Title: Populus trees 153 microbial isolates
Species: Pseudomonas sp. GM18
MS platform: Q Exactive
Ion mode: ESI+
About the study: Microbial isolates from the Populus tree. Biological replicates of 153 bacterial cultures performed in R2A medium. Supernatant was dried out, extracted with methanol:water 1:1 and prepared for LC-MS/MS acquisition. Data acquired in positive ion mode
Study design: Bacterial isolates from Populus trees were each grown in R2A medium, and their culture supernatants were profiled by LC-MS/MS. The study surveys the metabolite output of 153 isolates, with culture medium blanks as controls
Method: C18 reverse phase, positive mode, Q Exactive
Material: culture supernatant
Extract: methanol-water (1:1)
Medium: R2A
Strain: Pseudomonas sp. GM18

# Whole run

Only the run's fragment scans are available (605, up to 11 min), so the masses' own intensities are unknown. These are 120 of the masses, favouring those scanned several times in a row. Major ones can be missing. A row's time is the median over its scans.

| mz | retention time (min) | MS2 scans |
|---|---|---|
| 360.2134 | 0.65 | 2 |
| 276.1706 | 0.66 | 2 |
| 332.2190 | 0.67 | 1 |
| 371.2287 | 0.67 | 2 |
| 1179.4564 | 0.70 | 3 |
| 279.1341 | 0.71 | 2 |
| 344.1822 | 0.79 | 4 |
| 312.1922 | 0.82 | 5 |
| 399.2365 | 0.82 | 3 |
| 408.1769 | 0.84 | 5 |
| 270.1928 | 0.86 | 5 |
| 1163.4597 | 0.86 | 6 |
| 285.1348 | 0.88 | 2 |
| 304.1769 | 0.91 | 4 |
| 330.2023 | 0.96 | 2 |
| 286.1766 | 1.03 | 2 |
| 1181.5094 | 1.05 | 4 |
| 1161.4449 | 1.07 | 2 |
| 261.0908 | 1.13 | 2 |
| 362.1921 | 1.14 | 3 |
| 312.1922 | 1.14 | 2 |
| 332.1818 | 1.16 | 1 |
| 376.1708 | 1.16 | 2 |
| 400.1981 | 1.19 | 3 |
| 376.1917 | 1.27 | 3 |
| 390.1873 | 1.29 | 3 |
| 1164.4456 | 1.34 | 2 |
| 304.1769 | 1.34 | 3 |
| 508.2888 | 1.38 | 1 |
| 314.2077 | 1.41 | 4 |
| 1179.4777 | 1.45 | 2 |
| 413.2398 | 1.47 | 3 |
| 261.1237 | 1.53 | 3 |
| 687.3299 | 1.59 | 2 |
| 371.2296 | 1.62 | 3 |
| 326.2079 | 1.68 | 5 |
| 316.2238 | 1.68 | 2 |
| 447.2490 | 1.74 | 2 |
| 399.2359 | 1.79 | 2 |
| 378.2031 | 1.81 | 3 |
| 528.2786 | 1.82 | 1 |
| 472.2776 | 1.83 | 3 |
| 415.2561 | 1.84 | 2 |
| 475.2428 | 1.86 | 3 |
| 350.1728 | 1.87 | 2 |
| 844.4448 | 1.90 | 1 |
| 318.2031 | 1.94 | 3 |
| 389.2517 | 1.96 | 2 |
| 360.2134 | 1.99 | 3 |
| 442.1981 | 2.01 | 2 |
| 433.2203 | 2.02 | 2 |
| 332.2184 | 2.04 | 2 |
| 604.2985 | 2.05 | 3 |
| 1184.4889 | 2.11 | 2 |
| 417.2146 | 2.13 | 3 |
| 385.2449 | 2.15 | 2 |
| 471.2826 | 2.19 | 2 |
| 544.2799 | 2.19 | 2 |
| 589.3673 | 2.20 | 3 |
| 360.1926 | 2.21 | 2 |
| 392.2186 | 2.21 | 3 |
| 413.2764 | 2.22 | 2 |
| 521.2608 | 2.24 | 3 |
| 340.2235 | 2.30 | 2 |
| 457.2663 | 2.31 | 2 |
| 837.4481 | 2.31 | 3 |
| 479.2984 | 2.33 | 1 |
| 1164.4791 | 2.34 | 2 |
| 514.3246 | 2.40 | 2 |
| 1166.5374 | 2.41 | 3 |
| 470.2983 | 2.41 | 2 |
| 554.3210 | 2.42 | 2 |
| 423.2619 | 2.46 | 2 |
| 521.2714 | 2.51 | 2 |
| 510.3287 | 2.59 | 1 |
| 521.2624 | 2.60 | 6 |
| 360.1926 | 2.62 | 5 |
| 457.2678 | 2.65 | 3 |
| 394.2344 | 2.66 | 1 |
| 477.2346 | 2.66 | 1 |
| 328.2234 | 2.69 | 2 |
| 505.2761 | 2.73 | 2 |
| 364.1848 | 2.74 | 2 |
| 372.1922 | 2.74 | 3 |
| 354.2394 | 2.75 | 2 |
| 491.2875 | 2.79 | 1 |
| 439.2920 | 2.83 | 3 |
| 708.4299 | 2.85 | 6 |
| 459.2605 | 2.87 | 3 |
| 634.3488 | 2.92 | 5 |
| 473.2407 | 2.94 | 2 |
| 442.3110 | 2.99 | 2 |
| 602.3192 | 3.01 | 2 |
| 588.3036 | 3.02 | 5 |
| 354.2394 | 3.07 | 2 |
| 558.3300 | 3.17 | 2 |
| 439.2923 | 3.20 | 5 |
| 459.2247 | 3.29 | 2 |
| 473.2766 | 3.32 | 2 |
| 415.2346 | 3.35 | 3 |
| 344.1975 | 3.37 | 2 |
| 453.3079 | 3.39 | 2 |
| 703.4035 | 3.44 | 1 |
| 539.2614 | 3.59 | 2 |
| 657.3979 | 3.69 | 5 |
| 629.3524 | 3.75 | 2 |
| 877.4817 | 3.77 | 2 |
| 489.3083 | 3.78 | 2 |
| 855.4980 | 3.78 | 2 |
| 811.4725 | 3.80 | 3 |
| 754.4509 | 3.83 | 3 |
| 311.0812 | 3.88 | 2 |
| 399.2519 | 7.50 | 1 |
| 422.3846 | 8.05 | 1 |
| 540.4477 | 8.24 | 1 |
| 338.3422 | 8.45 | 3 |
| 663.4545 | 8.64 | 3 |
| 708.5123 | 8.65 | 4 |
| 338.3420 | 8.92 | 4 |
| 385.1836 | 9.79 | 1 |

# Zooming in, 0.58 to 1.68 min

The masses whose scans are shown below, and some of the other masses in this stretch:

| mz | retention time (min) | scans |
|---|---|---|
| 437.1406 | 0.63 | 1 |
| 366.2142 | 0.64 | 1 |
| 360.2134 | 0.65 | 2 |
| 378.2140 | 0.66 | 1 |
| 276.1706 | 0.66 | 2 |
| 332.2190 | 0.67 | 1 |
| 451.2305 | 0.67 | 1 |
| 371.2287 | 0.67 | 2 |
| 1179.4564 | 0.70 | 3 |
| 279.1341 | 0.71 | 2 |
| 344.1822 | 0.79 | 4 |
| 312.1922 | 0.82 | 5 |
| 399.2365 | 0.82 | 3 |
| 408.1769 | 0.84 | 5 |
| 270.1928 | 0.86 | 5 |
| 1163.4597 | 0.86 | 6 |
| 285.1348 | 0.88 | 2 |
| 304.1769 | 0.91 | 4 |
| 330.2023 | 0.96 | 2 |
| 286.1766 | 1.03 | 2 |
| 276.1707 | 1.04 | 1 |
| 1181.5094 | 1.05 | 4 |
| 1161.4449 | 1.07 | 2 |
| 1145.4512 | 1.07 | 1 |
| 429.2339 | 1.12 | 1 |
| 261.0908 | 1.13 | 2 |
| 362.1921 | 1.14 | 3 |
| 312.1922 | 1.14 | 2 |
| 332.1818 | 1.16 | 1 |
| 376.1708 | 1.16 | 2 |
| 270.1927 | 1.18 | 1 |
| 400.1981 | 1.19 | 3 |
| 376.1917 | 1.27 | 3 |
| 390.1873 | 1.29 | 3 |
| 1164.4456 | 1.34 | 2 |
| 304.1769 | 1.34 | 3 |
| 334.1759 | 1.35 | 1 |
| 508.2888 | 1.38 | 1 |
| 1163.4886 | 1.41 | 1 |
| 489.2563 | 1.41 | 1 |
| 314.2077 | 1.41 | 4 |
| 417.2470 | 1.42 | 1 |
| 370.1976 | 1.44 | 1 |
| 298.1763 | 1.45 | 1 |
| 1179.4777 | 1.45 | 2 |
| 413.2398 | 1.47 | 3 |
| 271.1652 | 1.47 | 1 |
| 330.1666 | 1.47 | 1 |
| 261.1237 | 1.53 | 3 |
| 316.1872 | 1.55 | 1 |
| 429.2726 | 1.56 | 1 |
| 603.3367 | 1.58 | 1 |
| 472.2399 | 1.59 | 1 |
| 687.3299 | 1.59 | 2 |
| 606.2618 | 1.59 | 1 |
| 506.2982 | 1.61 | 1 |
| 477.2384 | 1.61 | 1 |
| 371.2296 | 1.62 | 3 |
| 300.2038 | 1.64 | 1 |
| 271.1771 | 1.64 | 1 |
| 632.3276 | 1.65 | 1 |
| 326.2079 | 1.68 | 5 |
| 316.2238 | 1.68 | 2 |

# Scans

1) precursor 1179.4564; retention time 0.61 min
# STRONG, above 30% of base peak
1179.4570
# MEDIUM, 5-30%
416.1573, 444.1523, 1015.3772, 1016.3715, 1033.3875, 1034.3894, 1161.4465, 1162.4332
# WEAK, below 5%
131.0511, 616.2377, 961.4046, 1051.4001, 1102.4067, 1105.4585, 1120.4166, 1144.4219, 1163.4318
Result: Precursor loses NH3 to 1162.4332, H2O to 1161.4465, C2H2O3 to 1105.4585. Formula: undetermined. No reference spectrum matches.

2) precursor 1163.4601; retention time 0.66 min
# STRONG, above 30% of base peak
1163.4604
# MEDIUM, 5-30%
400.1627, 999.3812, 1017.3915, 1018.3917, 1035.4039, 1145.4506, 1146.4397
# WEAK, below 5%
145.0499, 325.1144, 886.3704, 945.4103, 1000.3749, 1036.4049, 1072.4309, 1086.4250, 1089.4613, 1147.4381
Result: Precursor loses H2O to 1145.4506, C2H2O3 to 1089.4613. Low-mass fragments fit 145.0499 C6H9O4+. Formula: undetermined. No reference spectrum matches.

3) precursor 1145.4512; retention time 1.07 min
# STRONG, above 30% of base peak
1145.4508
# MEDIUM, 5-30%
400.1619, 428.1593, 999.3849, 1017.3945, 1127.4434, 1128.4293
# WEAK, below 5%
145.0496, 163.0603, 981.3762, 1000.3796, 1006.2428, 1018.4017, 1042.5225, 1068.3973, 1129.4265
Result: Precursor loses H2O to 1127.4434. Low-mass fragments fit 163.0603 C6H11O5+, 145.0496 C6H9O4+. Formula: undetermined. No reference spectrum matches.

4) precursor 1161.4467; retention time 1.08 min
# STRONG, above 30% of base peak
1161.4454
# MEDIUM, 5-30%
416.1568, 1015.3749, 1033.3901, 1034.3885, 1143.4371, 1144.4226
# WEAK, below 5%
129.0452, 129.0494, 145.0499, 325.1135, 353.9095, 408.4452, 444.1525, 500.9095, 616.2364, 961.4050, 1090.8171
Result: Precursor loses NH3 to 1144.4226, H2O to 1143.4371. Low-mass fragments fit 145.0499 C6H9O4+, 129.0452 C8H5N2+. Formula: undetermined. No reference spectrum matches.

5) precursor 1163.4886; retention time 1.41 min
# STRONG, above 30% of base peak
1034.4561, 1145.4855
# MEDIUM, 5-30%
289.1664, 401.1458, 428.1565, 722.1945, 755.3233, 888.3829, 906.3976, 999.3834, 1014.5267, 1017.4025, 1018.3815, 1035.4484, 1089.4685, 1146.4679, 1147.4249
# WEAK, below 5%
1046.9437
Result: Ion C48H76N12NaO16S2+, likely [2M+Na]+ of C24H38N6O8S; structure open. This ion alone may not settle the call.

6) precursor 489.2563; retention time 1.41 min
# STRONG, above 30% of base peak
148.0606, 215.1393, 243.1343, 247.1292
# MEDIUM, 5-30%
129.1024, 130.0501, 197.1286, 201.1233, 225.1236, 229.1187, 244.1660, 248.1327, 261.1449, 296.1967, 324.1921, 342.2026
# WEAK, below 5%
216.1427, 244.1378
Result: Ion C21H37N4O9+, likely [M+H]+ of C21H36N4O9; structure open. Class: Polypeptides.
Fragment ions:
342.2026 = C16H28N3O5+
324.1921 = C16H26N3O4+
296.1967 = C15H26N3O3+
261.1449 = C11H21N2O5+
247.1292 = C10H19N2O5+
244.1660 = C11H22N3O3+
243.1343 = C11H19N2O4+
229.1187 = C10H17N2O4+
225.1236 = C11H17N2O3+
215.1393 = C10H19N2O3+
201.1233 = C9H17N2O3+
197.1286 = C10H17N2O2+
148.0606 = C5H10NO4+
130.0501 = C5H8NO3+

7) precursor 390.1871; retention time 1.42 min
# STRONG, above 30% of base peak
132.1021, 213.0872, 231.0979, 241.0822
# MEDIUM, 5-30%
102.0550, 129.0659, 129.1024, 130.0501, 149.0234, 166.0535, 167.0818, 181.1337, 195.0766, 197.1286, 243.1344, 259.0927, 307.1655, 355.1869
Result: Tentatively Glu-Ile-Glu, CCC(C)C(NC(=O)C(N)CCC(=O)O)C(=O)NC(CCC(=O)O)C(=O)O or a related isomer (C16H27N3O8, [M+H]+).
Fragment ions:
259.0927 = C10H15N2O6+
243.1344 = C11H19N2O4+
241.0822 = C10H13N2O5+
231.0979 = C9H15N2O5+
213.0872 = C9H13N2O4+
197.1286 = C10H17N2O2+
195.0766 = C9H11N2O3+
181.1337 = C10H17N2O+
167.0818 = C8H11N2O2+
166.0535 = C11H6N2+•
149.0234 = C8H5O3+
132.1021 = C6H14NO2+
130.0501 = C5H8NO3+
129.0659 = C5H9N2O2+
102.0550 = C4H8NO2+

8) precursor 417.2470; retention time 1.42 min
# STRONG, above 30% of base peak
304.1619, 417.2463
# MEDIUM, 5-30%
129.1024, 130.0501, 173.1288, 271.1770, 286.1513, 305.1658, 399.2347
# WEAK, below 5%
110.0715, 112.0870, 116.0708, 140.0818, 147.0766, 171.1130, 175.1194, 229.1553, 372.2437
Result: Ion formula probably C17H33N6O6+.
Fragment ions:
417.2463 = C17H33N6O6+ (precursor)
399.2347 = C17H31N6O5+
304.1619 = C11H22N5O5+
286.1513 = C11H20N5O4+
271.1770 = C12H23N4O3+
229.1553 = C11H21N2O3+
175.1194 = C6H15N4O2+
173.1288 = C8H17N2O2+
171.1130 = C8H15N2O2+
147.0766 = C5H11N2O3+
140.0818 = C6H10N3O+
130.0501 = C5H8NO3+
116.0708 = C5H10NO2+
112.0870 = C5H10N3+
110.0715 = C5H8N3+

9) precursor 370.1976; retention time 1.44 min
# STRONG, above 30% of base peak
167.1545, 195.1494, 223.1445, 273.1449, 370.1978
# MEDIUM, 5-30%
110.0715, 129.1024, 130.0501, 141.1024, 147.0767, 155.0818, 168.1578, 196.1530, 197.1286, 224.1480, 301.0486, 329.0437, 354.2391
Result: Ion C17H28N3O6+, likely [M+H]+ of C17H27N3O6; structure open.
Fragment ions:
370.1978 = C17H28N3O6+ (precursor)
273.1449 = C12H21N2O5+
223.1445 = C12H19N2O2+
197.1286 = C10H17N2O2+
195.1494 = C11H19N2O+
167.1545 = C10H19N2+
155.0818 = C7H11N2O2+
147.0767 = C5H11N2O3+
141.1024 = C7H13N2O+
130.0501 = C5H8NO3+
110.0715 = C5H8N3+

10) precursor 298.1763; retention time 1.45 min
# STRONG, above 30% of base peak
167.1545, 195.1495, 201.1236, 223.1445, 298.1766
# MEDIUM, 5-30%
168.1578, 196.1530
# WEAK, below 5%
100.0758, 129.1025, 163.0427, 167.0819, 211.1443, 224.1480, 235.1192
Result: Ion formula probably C14H24N3O4+.
Fragment ions:
298.1766 = C14H24N3O4+ (precursor)
223.1445 = C12H19N2O2+
201.1236 = C9H17N2O3+
195.1495 = C11H19N2O+
167.1545 = C10H19N2+

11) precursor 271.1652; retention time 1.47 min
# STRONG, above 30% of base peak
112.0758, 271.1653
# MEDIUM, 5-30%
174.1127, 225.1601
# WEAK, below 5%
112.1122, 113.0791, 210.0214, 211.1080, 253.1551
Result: Ion C13H23N2O4+, likely [M+H]+ of C13H22N2O4; structure open.
Fragment ions:
271.1653 = C13H23N2O4+ (precursor)
253.1551 = C13H21N2O3+
225.1601 = C12H21N2O2+
174.1127 = C8H16NO3+
112.0758 = C6H10NO+

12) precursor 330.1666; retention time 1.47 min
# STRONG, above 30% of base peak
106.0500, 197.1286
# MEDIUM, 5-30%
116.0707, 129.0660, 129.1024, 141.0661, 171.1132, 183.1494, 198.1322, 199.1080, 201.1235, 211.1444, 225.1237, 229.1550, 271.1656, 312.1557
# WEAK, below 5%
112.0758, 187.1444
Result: Ion C14H24N3O6+, likely [M+H]+ of C14H23N3O6; structure open.
Fragment ions:
312.1557 = C14H22N3O5+
271.1656 = C13H23N2O4+
229.1550 = C11H21N2O3+
225.1237 = C11H17N2O3+
211.1444 = C11H19N2O2+
201.1235 = C9H17N2O3+
199.1080 = C9H15N2O3+
197.1286 = C10H17N2O2+
183.1494 = C10H19N2O+
171.1132 = C8H15N2O2+
141.0661 = C6H9N2O2+
129.0660 = C5H9N2O2+
116.0707 = C5H10NO2+
106.0500 = C3H8NO3+

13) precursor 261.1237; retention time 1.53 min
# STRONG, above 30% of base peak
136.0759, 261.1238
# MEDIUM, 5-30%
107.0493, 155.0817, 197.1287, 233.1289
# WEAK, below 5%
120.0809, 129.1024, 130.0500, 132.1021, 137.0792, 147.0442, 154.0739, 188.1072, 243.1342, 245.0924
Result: Tentative: cyclo(tyrosyl-prolyl) (C14H16N2O3, [M+H]+), O=C1C(Cc2ccc(O)cc2)N=C(O)C2CCCN12, or a close isomer.
Fragment ions:
261.1238 = C14H17N2O3+ (precursor)
233.1289 = C13H17N2O2+
188.1072 = C12H14NO+
155.0817 = C7H11N2O2+
147.0442 = C9H7O2+
136.0759 = C8H10NO+
107.0493 = C7H7O+

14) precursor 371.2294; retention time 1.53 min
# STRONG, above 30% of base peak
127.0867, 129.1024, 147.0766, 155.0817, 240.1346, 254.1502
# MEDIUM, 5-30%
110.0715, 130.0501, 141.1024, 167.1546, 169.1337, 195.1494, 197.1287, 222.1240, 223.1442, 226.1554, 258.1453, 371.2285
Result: Ion C17H31N4O5+, likely [M+H]+ of C17H30N4O5; structure open.
Fragment ions:
371.2285 = C17H31N4O5+ (precursor)
258.1453 = C11H20N3O4+
254.1502 = C12H20N3O3+
240.1346 = C11H18N3O3+
226.1554 = C11H20N3O2+
223.1442 = C12H19N2O2+
222.1240 = C11H16N3O2+
197.1287 = C10H17N2O2+
195.1494 = C11H19N2O+
169.1337 = C9H17N2O+
167.1546 = C10H19N2+
155.0817 = C7H11N2O2+
147.0766 = C5H11N2O3+
141.1024 = C7H13N2O+
130.0501 = C5H8NO3+
127.0867 = C6H11N2O+
110.0715 = C5H8N3+

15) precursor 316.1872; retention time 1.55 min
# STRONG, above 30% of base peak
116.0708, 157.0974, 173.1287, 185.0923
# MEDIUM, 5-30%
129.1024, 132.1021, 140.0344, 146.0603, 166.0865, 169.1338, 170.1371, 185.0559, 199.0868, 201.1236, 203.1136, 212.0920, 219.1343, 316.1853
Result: Tentatively Leu-Ser-Pro, CC(C)CC(N)C(=O)NC(CO)C(=O)N1CCCC1C(=O)O or a related isomer (C14H25N3O5, [M+H]+).
Fragment ions:
316.1853 = C14H26N3O5+ (precursor)
219.1343 = C9H19N2O4+
212.0920 = C10H14NO4+
201.1236 = C9H17N2O3+
199.0868 = C12H11N2O+
185.0923 = C8H13N2O3+
185.0559 = C7H9N2O4+
173.1287 = C8H17N2O2+
169.1338 = C9H17N2O+
166.0865 = C9H12NO2+
157.0974 = C7H13N2O2+
146.0603 = C9H8NO+
140.0344 = C6H6NO3+
132.1021 = C6H14NO2+
116.0708 = C5H10NO2+

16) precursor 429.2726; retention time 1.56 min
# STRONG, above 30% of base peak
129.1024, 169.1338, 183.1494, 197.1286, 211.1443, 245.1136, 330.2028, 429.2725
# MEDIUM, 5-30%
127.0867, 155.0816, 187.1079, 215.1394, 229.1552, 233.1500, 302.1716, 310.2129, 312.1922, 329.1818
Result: Composition C20H37N4O6+; not identified further. Class: Polypeptides.
Fragment ions:
429.2725 = C20H37N4O6+ (precursor)
330.2028 = C15H28N3O5+
329.1818 = C14H25N4O5+
312.1922 = C15H26N3O4+
310.2129 = C16H28N3O3+
302.1716 = C13H24N3O5+
245.1136 = C10H17N2O5+
233.1500 = C10H21N2O4+
229.1552 = C11H21N2O3+
215.1394 = C10H19N2O3+
211.1443 = C11H19N2O2+
197.1286 = C10H17N2O2+
187.1079 = C8H15N2O3+
183.1494 = C10H19N2O+
169.1338 = C9H17N2O+
155.0816 = C7H11N2O2+
127.0867 = C6H11N2O+

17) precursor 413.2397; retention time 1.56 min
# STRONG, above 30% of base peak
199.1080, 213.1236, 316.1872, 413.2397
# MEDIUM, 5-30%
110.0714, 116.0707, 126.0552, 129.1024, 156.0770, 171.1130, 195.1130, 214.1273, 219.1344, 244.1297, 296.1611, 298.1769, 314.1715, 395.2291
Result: Ion C19H33N4O6+, likely [M+H]+ of C19H32N4O6; structure open.
Fragment ions:
413.2397 = C19H33N4O6+ (precursor)
395.2291 = C19H31N4O5+
316.1872 = C14H26N3O5+
314.1715 = C14H24N3O5+
298.1769 = C14H24N3O4+
296.1611 = C14H22N3O4+
244.1297 = C10H18N3O4+
219.1344 = C9H19N2O4+
213.1236 = C10H17N2O3+
199.1080 = C9H15N2O3+
195.1130 = C10H15N2O2+
171.1130 = C8H15N2O2+
156.0770 = C6H10N3O2+
126.0552 = C6H8NO2+
116.0707 = C5H10NO2+
110.0714 = C5H8N3+
Chance of each structure for C19H32N4O6 [M+H]+:
20% CC(C)C(NC(=O)C(NC(=O)C1CCCN1C(=O)C1CCCN1)C(C)O)C(=O)O (in silico)
80% other

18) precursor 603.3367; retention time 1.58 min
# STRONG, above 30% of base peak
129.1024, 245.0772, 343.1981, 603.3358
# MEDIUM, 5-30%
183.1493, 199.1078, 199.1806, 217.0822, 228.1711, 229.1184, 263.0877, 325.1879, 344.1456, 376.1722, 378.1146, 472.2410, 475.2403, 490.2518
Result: Ion C26H47N6O10+, likely [M+H]+ of C26H46N6O10; structure open.
Fragment ions:
603.3358 = C26H47N6O10+ (precursor)
490.2518 = C20H36N5O9+
475.2403 = C20H35N4O9+
472.2410 = C20H34N5O8+
378.1146 = C13H20N3O10+
376.1722 = C15H26N3O8+
344.1456 = C14H22N3O7+
343.1981 = C15H27N4O5+
325.1879 = C15H25N4O4+
263.0877 = C9H15N2O7+
245.0772 = C9H13N2O6+
229.1184 = C10H17N2O4+
228.1711 = C11H22N3O2+
217.0822 = C8H13N2O5+
199.1806 = C11H23N2O+
199.1078 = C9H15N2O3+
183.1493 = C10H19N2O+

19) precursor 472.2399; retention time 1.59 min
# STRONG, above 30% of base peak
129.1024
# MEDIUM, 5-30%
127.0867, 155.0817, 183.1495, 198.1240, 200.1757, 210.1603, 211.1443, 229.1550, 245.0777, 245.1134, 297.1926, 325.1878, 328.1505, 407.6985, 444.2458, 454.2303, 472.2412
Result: Ion formula probably C20H34N5O8+. A better scan would help confirm this.
Fragment ions:
472.2412 = C20H34N5O8+ (precursor)
454.2303 = C20H32N5O7+
444.2458 = C19H34N5O7+
328.1505 = C14H22N3O6+
325.1878 = C15H25N4O4+
297.1926 = C14H25N4O3+
245.1134 = C10H17N2O5+
245.0777 = C9H13N2O6+
229.1550 = C11H21N2O3+
211.1443 = C11H19N2O2+
210.1603 = C11H20N3O+
200.1757 = C10H22N3O+
198.1240 = C9H16N3O2+
183.1495 = C10H19N2O+
155.0817 = C7H11N2O2+
127.0867 = C6H11N2O+

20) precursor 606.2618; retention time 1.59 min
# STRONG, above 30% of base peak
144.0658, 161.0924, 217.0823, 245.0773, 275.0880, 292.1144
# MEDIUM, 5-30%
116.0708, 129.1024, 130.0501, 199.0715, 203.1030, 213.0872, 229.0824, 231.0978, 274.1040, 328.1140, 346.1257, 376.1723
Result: Ion formula probably C24H40N5O13+.
Fragment ions:
376.1723 = C15H26N3O8+
346.1257 = C13H20N3O8+
328.1140 = C13H18N3O7+
292.1144 = C10H18N3O7+
275.0880 = C10H15N2O7+
274.1040 = C10H16N3O6+
245.0773 = C9H13N2O6+
231.0978 = C9H15N2O5+
229.0824 = C9H13N2O5+
217.0823 = C8H13N2O5+
213.0872 = C9H13N2O4+
203.1030 = C8H15N2O4+
199.0715 = C8H11N2O4+
161.0924 = C6H13N2O3+
144.0658 = C6H10NO3+
130.0501 = C5H8NO3+
116.0708 = C5H10NO2+

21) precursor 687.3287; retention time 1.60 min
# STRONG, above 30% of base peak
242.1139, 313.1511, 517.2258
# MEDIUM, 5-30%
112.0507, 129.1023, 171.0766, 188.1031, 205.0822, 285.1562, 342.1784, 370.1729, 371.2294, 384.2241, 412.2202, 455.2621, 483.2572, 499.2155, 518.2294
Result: Ion C28H47N8O12+, likely [M+H]+ of C28H46N8O12; structure open.
Fragment ions:
517.2258 = C20H33N6O10+
499.2155 = C20H31N6O9+
412.2202 = C18H30N5O6+
370.1729 = C15H24N5O6+
342.1784 = C14H24N5O5+
242.1139 = C10H16N3O4+
205.0822 = C7H13N2O5+
188.1031 = C7H14N3O3+
171.0766 = C7H11N2O3+
112.0507 = C4H6N3O+

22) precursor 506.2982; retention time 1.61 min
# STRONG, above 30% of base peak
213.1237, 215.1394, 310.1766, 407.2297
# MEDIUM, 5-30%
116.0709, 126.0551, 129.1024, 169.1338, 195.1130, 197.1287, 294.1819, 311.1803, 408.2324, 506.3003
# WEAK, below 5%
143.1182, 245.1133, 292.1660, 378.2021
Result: Ion C25H40N5O6+, likely [M+H]+ of C25H39N5O6; structure open.
Fragment ions:
506.3003 = C25H40N5O6+ (precursor)
407.2297 = C20H31N4O5+
310.1766 = C15H24N3O4+
294.1819 = C15H24N3O3+
292.1660 = C15H22N3O3+
215.1394 = C10H19N2O3+
213.1237 = C10H17N2O3+
197.1287 = C10H17N2O2+
195.1130 = C10H15N2O2+
169.1338 = C9H17N2O+
126.0551 = C6H8NO2+
116.0709 = C5H10NO2+
Chance of each structure for C25H39N5O6 [M+H]+:
20% CC(C)C(N)C(=O)N1CCCC1C(=O)N1CCCC1C(=O)N1CCCC1C(=O)N1CCCC1C(=O)O (in silico)
80% other

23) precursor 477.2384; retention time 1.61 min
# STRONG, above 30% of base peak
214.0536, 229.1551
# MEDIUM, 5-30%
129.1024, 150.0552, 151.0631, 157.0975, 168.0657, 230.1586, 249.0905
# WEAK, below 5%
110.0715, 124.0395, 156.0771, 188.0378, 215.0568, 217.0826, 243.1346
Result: Composition C20H37N4O7S+; not identified further. Class: Polypeptides.
Fragment ions:
229.1551 = C11H21N2O3+
217.0826 = C8H13N2O5+
214.0536 = C9H12NO3S+
168.0657 = C8H10NO3+
157.0975 = C7H13N2O2+
151.0631 = C8H9NO2+•
150.0552 = C8H8NO2+

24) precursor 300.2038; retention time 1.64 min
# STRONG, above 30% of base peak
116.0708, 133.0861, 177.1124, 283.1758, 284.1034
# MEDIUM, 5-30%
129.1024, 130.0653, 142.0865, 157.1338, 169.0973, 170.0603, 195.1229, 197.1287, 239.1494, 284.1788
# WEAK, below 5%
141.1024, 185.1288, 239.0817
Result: Low-mass fragments fit 169.0973 C8H13N2O2+, 157.1338 C8H17N2O+. Formula: undetermined. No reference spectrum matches.

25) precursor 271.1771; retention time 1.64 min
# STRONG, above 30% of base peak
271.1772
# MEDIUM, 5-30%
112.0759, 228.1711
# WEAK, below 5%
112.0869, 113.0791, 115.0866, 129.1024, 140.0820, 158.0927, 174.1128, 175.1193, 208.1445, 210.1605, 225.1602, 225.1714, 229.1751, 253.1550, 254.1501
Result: Ion formula probably C12H23N4O3+.
Fragment ions:
271.1772 = C12H23N4O3+ (precursor)
254.1501 = C12H20N3O3+
228.1711 = C11H22N3O2+
225.1714 = C11H21N4O+
208.1445 = C11H18N3O+
175.1193 = C6H15N4O2+
174.1128 = C8H16NO3+
158.0927 = C6H12N3O2+
140.0820 = C6H10N3O+
112.0869 = C5H10N3+
112.0759 = C6H10NO+

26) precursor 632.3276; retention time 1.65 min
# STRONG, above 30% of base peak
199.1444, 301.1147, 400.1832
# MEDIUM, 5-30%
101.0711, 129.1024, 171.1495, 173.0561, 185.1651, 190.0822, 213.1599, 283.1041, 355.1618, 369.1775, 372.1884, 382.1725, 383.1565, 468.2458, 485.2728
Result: Ion C26H46N7O11+, likely [M+H]+ of C26H45N7O11; structure open.
Fragment ions:
372.1884 = C15H26N5O6+
369.1775 = C16H25N4O6+
355.1618 = C15H23N4O6+
301.1147 = C11H17N4O6+
283.1041 = C11H15N4O5+
213.1599 = C11H21N2O2+
199.1444 = C10H19N2O2+
190.0822 = C6H12N3O4+
185.1651 = C10H21N2O+
173.0561 = C6H9N2O4+
171.1495 = C9H19N2O+
101.0711 = C4H9N2O+

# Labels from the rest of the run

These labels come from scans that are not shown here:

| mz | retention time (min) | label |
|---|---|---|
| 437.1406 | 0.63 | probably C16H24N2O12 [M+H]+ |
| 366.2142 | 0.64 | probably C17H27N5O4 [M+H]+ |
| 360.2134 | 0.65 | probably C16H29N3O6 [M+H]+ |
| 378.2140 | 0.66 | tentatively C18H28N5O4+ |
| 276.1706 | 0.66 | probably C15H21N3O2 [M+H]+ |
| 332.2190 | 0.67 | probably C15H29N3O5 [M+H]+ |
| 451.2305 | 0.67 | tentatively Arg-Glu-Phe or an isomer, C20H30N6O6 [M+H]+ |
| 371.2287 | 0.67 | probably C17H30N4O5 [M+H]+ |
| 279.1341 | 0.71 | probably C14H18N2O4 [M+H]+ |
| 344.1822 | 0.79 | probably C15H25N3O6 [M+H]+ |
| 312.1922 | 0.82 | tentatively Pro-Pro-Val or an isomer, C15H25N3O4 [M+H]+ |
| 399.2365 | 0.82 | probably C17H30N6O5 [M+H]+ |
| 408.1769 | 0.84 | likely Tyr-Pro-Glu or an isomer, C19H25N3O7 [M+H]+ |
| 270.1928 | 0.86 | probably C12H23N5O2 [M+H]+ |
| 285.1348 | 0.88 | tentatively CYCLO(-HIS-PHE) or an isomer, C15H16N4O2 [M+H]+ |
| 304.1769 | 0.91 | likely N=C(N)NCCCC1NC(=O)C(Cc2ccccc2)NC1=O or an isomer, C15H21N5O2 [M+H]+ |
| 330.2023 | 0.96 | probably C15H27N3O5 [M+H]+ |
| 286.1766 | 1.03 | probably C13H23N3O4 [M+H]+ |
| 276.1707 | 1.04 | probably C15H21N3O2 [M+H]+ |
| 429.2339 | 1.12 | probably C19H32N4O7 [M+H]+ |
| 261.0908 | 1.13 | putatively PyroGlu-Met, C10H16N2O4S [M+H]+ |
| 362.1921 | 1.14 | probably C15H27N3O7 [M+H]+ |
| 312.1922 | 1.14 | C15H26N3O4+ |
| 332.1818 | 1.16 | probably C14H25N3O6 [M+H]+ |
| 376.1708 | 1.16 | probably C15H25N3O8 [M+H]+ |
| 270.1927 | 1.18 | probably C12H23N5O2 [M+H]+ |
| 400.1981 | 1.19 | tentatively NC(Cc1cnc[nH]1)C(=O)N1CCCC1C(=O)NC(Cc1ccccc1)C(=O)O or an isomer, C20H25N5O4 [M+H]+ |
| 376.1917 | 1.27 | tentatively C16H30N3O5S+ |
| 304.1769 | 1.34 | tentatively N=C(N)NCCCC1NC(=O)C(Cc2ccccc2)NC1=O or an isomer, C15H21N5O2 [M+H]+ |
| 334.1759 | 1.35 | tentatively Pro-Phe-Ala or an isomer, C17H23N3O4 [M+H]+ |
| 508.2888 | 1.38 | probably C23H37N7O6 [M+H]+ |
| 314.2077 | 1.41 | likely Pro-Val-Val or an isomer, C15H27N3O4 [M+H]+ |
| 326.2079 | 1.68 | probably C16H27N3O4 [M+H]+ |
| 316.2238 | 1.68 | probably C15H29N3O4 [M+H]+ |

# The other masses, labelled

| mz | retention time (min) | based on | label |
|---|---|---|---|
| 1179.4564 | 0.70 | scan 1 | unlabelled |
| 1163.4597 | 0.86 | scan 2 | unlabelled |
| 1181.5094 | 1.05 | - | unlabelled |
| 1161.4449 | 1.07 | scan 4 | unlabelled |
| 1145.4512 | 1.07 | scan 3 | unlabelled |
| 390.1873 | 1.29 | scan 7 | tentatively Glu-Ile-Glu or an isomer, C16H27N3O8 [M+H]+ |
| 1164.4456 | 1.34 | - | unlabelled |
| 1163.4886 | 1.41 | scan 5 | probably C24H38N6O8S [2M+Na]+ |
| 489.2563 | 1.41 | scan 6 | probably C21H36N4O9 [M+H]+ |
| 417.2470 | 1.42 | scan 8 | tentatively C17H33N6O6+ |
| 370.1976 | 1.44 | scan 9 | probably C17H27N3O6 [M+H]+ |
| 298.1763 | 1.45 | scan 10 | tentatively C14H24N3O4+ |
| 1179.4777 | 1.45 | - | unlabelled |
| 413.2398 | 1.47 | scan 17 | probably C19H32N4O6 [M+H]+ |
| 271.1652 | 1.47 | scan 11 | probably C13H22N2O4 [M+H]+ |
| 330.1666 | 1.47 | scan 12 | probably C14H23N3O6 [M+H]+ |
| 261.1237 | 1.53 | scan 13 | tentatively cyclo(tyrosyl-prolyl) or an isomer, C14H16N2O3 [M+H]+ |
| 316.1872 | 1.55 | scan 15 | tentatively Leu-Ser-Pro or an isomer, C14H25N3O5 [M+H]+ |
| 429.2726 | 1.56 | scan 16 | C20H37N4O6+ |
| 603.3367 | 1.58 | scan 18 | probably C26H46N6O10 [M+H]+ |
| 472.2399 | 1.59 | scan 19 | tentatively C20H34N5O8+ |
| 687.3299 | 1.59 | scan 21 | probably C28H46N8O12 [M+H]+ |
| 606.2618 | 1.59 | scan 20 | tentatively C24H40N5O13+ |
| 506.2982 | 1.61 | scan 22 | probably C25H39N5O6 [M+H]+ |
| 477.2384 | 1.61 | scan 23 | C20H37N4O7S+ |
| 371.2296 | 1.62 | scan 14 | probably C17H30N4O5 [M+H]+ |
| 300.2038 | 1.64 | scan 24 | unlabelled |
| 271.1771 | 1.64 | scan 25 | tentatively C12H23N4O3+ |
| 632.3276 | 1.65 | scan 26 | probably C26H45N7O11 [M+H]+ |